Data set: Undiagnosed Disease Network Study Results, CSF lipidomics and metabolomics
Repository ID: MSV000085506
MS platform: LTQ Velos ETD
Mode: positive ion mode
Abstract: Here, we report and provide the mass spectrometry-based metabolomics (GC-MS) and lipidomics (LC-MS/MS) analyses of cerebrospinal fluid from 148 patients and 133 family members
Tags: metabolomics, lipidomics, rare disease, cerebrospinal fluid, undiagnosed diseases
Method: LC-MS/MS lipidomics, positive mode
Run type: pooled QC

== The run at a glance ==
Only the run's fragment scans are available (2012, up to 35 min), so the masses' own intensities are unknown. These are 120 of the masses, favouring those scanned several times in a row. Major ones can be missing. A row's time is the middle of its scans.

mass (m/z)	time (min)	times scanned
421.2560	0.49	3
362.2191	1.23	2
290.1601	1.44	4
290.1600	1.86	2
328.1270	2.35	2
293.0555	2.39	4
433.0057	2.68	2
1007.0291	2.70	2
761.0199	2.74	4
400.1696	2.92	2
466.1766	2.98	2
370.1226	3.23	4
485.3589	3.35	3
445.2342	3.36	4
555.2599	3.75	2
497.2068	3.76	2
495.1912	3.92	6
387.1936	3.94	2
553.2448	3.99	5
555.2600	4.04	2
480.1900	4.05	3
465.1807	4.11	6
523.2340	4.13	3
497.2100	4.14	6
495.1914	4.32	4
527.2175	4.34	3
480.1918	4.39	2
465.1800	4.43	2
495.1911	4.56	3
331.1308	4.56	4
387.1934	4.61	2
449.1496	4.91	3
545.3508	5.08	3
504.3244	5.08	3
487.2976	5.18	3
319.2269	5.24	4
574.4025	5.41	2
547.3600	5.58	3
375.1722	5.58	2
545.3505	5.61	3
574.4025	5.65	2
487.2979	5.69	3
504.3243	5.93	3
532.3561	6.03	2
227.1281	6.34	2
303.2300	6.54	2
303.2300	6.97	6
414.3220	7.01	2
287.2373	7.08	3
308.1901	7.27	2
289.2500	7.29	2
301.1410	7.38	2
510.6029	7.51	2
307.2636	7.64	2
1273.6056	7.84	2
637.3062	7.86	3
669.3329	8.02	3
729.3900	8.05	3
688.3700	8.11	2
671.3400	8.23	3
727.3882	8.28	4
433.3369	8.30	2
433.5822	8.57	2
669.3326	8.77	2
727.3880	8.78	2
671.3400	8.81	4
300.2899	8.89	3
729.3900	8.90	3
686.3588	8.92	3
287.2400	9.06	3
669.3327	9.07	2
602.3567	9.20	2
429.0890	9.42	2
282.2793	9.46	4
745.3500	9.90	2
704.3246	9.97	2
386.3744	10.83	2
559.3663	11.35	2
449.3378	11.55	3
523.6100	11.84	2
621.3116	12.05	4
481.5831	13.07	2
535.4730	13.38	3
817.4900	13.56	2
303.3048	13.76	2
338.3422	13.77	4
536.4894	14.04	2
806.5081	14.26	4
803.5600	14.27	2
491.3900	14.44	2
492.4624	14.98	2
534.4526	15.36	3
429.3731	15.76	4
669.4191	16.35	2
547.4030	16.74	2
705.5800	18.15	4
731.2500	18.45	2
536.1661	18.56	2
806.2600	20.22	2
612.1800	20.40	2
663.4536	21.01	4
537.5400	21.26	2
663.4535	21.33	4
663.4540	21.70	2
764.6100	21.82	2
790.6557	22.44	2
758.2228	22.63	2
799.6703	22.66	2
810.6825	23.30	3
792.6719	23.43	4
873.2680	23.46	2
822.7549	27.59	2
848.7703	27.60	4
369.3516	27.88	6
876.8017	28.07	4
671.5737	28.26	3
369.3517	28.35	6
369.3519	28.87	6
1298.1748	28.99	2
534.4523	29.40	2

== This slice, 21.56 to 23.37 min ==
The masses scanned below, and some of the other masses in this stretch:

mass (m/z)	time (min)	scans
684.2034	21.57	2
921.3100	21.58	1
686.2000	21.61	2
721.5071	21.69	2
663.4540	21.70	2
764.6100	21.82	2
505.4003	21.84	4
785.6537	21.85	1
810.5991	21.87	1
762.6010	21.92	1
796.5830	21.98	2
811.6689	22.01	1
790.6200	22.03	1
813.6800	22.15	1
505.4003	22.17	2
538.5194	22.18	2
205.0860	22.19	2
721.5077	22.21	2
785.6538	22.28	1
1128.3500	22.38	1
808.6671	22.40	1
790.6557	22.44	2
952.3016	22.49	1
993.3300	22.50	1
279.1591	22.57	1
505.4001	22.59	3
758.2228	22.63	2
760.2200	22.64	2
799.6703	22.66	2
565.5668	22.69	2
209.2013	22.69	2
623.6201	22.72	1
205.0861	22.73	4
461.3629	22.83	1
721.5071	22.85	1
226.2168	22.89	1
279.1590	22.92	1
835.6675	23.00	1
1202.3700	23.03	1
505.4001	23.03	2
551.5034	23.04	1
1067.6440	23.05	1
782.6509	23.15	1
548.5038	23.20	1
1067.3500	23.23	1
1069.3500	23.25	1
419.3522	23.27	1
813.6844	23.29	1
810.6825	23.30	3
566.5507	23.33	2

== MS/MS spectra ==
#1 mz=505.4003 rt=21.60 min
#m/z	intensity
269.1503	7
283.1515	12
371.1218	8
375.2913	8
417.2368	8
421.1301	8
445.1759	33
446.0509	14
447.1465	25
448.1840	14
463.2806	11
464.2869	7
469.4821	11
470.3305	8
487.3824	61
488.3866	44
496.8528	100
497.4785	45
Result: Tentative composition C30H53N2O4+. A better scan would help confirm this.

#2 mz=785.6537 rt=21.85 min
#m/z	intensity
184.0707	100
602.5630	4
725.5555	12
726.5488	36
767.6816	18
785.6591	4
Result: The ion is C45H90N2O6P+.

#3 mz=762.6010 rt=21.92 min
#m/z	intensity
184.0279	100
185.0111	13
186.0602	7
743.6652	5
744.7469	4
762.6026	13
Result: Tentative composition C42H85NO8P+. Class: Glycerophospholipids.
Peaks:
  m/z 762.6026 C42H85NO8P+ (precursor)
  m/z 184.0279 C8H9O3P+•

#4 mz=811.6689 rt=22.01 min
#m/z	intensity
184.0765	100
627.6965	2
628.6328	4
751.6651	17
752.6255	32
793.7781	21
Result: Likely the lipid SM 42:3;O2 (C47H91N2O6P, [M+H]+). A better scan would help confirm this.
Peaks:
  m/z 184.0765 C12H10NO+

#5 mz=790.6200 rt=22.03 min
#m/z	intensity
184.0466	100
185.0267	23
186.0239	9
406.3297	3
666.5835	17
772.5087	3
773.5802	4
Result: Tentative composition C47H84NO8+. A better scan would help confirm this.

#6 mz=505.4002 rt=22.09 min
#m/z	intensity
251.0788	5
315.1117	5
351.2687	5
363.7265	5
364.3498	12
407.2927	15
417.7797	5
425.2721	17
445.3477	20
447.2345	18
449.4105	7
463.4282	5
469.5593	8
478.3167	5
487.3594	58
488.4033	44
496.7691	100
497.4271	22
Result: Tentative composition C30H53N2O4+. A better scan would help confirm this. Much of the strong signal is not assigned to this ion.

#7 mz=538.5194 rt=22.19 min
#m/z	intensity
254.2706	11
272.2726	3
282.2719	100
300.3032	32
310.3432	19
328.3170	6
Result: Tentative composition C34H68NO3+. Much of the strong signal is not assigned to this ion.

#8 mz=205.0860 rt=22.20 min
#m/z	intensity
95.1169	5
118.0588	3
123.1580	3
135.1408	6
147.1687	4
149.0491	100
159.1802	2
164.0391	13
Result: Tentative composition C12H13O3+. A better scan would help confirm this. Much of the strong signal is not assigned to this ion.

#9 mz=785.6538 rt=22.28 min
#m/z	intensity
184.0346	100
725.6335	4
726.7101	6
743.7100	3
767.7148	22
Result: Tentative composition C45H90N2O6P+. Much of the strong signal is not assigned to this ion.

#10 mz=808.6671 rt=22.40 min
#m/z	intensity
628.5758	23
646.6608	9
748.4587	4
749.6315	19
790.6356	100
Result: Tentative composition C48H90NO8+. A better scan would help confirm this.
Peaks:
  m/z 790.6356 C48H86O8+•
  m/z 749.6315 C46H85O7+ (C2H5NO lost)

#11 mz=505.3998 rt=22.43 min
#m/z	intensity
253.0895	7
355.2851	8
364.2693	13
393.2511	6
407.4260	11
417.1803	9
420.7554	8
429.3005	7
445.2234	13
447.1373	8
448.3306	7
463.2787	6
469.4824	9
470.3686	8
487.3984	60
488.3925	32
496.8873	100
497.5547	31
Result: Tentative composition C30H53N2O4+. A better scan would help confirm this.

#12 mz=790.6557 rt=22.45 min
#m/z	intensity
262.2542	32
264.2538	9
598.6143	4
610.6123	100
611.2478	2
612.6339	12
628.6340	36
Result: A weak lead: HexCer 42:3;O2, C48H89NO8, [M+H-H2O]+.
Peaks:
  m/z 610.6123 C39H80NO3+ (C9H8O4 lost)
  m/z 262.2542 C18H32N+

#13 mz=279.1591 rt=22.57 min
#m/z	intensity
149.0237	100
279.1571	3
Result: Likely formula C16H22O4 ([M+H]+, ion C16H23O4+). Class: Benzene and substituted derivatives.
Structure candidates for C16H22O4 [M+H]+, most likely first:
  Dibutyl phthalate, CCCCOC(=O)c1ccccc1C(=O)OCCCC: 0.27
  Diisobutyl phthalate, CC(C)COC(=O)c1ccccc1C(=O)OCC(C)C: 0.06
  Octyl hydrogen phthalate, CCCCCCCCOC(=O)c1ccccc1C(=O)O: 0.06
  none of these: 0.61
Peaks:
  m/z 279.1571 C16H23O4+ (precursor)
  m/z 149.0237 C8H5O3+ (C8H18O lost)

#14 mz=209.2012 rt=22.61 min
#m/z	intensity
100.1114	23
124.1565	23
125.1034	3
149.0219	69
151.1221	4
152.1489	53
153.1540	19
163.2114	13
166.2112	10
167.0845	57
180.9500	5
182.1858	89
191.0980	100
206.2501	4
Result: The ion is C13H25N2+. A better scan would help confirm this.

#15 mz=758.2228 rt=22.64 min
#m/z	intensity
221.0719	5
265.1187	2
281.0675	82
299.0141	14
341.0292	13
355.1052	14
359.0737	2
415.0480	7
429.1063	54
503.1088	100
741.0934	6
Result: Likely siloxane background ion. A better scan would help confirm this.

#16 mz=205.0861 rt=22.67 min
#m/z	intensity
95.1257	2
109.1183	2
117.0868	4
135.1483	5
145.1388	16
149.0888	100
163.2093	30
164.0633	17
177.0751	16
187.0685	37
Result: The ion is C12H13O3+. A better scan would help confirm this. Much of the strong signal is not assigned to this ion.

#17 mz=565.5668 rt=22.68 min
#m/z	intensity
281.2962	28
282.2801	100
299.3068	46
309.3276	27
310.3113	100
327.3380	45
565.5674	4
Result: [M+H]+ of C36H72N2O2; probably N-[2-(hexadecanoylamino)ethyl]octadecanamide, CCCCCCCCCCCCCCCCCC(=O)NCCNC(=O)CCCCCCCCCCCCCCC or a near isomer.
Peaks:
  m/z 565.5674 C36H73N2O2+ (precursor)
  m/z 327.3380 C20H43N2O+
  m/z 310.3113 C20H40NO+
  m/z 309.3276 C20H41N2+
  m/z 299.3068 C18H39N2O+
  m/z 282.2801 C18H36NO+
  m/z 281.2962 C18H37N2+

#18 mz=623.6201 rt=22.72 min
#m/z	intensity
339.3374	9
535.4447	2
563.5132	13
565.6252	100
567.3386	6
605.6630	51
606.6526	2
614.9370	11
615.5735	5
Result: Likely inorganic or metal-containing ion. A better scan would help confirm this.

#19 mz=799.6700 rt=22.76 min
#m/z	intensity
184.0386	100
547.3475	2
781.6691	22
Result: The ion is C46H92N2O6P+. A better scan would help confirm this.

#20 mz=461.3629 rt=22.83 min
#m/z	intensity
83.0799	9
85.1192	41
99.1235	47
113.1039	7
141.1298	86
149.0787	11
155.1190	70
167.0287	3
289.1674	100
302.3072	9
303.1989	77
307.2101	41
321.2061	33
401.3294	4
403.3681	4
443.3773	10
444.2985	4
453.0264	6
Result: The ion is C29H49O4+. A better scan would help confirm this. Much of the strong signal is not assigned to this ion.

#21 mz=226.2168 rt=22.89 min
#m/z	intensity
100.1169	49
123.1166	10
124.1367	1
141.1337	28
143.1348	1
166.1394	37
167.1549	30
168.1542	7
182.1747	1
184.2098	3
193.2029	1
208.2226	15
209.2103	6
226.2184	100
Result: Tentative composition C14H28NO+. A better scan would help confirm this. Much of the strong signal is not assigned to this ion.

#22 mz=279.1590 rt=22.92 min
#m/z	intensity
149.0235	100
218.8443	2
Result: Likely formula C16H22O4 ([M+H]+, ion C16H23O4+).
Structure candidates for C16H22O4 [M+H]+, most likely first:
  Dibutyl phthalate, CCCCOC(=O)c1ccccc1C(=O)OCCCC: 0.27
  Octyl hydrogen phthalate, CCCCCCCCOC(=O)c1ccccc1C(=O)O: 0.06
  Diisobutyl phthalate, CC(C)COC(=O)c1ccccc1C(=O)OCC(C)C: 0.06
  none of these: 0.61
Peaks:
  m/z 149.0235 C8H5O3+ (C8H18O lost)

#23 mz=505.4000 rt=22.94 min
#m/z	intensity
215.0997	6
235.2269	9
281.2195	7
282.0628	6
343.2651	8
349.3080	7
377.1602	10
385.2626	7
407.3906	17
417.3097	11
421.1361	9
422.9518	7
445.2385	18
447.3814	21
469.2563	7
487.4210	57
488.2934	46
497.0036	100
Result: Tentative composition C30H53N2O4+. A better scan would help confirm this.

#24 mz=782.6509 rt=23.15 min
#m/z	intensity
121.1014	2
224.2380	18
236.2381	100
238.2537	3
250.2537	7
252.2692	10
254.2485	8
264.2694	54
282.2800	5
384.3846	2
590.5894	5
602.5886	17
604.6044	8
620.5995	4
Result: hexosylceramide; HexCer 40:2;O2; C46H87NO8; [M+H]+.
Peaks:
  m/z 604.6044 C40H78NO2+ (C6H10O6 lost)
  m/z 602.5886 C40H76NO2+ (C6H12O6 lost)
  m/z 590.5894 C39H76NO2+ (C7H12O6 lost)
  m/z 282.2800 C18H36NO+
  m/z 264.2694 C18H34N+
  m/z 254.2485 C16H32NO+
  m/z 252.2692 C17H34N+
  m/z 250.2537 C17H32N+
  m/z 236.2381 C16H30N+
  m/z 224.2380 C15H30N+

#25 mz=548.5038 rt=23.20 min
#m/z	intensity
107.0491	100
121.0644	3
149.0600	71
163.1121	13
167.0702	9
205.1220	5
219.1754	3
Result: [M+NH4]+ of C35H62O3; probably Irganox 1076, CCCCCCCCCCCCCCCCCCOC(=O)CCc1cc(C(C)(C)C)c(O)c(C(C)(C)C)c1 or a near isomer.
Peaks:
  m/z 205.1220 C13H17O2+
  m/z 167.0702 C9H11O3+
  m/z 163.1121 C11H15O+
  m/z 149.0600 C9H9O2+
  m/z 107.0491 C7H7O+

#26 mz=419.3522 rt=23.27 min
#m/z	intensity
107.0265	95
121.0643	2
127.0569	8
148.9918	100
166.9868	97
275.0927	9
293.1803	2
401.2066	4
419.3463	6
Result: Tentative composition C27H47O3+. A better scan would help confirm this. Much of the strong signal is not assigned to this ion.

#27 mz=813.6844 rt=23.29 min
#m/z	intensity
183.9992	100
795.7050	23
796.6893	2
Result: Tentative composition C47H94N2O6P+. A better scan would help confirm this.

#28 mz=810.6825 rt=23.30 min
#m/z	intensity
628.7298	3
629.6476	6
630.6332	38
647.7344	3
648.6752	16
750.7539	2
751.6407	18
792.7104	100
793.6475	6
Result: Tentative composition C48H92NO8+. A better scan would help confirm this. Much of the strong signal is not assigned to this ion.

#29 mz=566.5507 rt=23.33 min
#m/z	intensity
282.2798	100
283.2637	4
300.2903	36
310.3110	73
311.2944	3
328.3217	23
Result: Likely formula C36H71NO3 ([M+H]+, ion C36H72NO3+).
Structure candidates for C36H71NO3 [M+H]+, most likely first:
  N-hexadecanoyl-N-(2-hydroxyethyl)octadecanamide, CCCCCCCCCCCCCCCCCC(=O)N(CCO)C(=O)CCCCCCCCCCCCCCC: 0.06
  CCCCCCCCCCCCCCCCCC(=O)NCCOC(=O)CCCCCCCCCCCCCCC (in silico): 0.03
  CCCCCCCCCCCCCCCCCC(=O)OCCNC(=O)CCCCCCCCCCCCCCC (in silico): 0.03
  none of these: 0.88
Peaks:
  m/z 328.3217 C20H42NO2+
  m/z 310.3110 C20H40NO+
  m/z 300.2903 C18H38NO2+
  m/z 283.2637 C18H35O2+
  m/z 282.2798 C18H36NO+

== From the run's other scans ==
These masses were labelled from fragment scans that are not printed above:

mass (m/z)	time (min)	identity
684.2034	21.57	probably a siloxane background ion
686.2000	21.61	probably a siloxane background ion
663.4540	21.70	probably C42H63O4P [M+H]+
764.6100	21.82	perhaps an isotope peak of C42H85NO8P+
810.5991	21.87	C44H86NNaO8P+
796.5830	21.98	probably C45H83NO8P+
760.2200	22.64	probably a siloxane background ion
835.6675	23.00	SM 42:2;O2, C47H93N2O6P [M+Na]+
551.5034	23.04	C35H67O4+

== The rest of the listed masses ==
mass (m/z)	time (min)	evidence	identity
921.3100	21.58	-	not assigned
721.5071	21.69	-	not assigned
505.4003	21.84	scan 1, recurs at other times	tentatively C30H53N2O4+ (perhaps background, or a peak's tail)
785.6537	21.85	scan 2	probably C45H90N2O6P+
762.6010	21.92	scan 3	tentatively C42H85NO8P+
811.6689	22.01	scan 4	likely SM 42:3;O2, C47H91N2O6P [M+H]+
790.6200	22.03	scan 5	tentatively C47H84NO8+
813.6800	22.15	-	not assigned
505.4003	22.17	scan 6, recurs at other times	tentatively C30H53N2O4+ (the spectrum may be mixed) (perhaps background, or a peak's tail)
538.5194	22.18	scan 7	tentatively C34H68NO3+ (the spectrum may be mixed)
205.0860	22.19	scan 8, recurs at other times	tentatively C12H13O3+ (the spectrum may be mixed) (perhaps background, or a peak's tail)
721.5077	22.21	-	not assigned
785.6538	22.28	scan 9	tentatively C45H90N2O6P+ (the spectrum may be mixed)
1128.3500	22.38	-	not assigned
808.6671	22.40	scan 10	tentatively C48H90NO8+
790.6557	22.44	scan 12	tentatively HexCer 42:3;O2, C48H89NO8 [M+H-H2O]+
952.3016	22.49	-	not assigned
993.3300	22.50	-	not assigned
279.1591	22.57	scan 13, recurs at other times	probably C16H22O4 [M+H]+ (perhaps background, or a peak's tail)
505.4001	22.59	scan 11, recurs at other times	tentatively C30H53N2O4+ (perhaps background, or a peak's tail)
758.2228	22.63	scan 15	probably a siloxane background ion
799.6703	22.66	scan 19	probably C46H92N2O6P+
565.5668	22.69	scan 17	likely N-[2-(hexadecanoylamino)ethyl]octadecanamide or an isomer, C36H72N2O2 [M+H]+, usually a lab contaminant
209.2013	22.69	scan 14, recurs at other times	probably C13H25N2+ (perhaps background, or a peak's tail)
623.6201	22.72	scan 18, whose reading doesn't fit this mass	not assigned
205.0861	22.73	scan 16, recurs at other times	probably C12H13O3+ (the spectrum may be mixed) (perhaps background, or a peak's tail)
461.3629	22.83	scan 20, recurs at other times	probably C29H49O4+ (the spectrum may be mixed) (perhaps background, or a peak's tail)
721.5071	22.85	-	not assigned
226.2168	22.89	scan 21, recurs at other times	tentatively C14H28NO+ (the spectrum may be mixed) (perhaps background, or a peak's tail)
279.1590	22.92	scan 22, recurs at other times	probably C16H22O4 [M+H]+ (perhaps background, or a peak's tail)
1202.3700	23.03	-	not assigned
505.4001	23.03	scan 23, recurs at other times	tentatively C30H53N2O4+ (perhaps background, or a peak's tail)
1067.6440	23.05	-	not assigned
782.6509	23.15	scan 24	HexCer 40:2;O2, C46H87NO8 [M+H]+
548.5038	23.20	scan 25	likely Irganox 1076 or an isomer, C35H62O3 [M+NH4]+, usually a lab contaminant
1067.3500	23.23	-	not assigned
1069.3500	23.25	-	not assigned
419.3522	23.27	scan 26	tentatively C27H47O3+ (the spectrum may be mixed)
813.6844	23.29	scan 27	tentatively C47H94N2O6P+
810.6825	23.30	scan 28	tentatively C48H92NO8+ (the spectrum may be mixed)
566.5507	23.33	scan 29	probably C36H71NO3 [M+H]+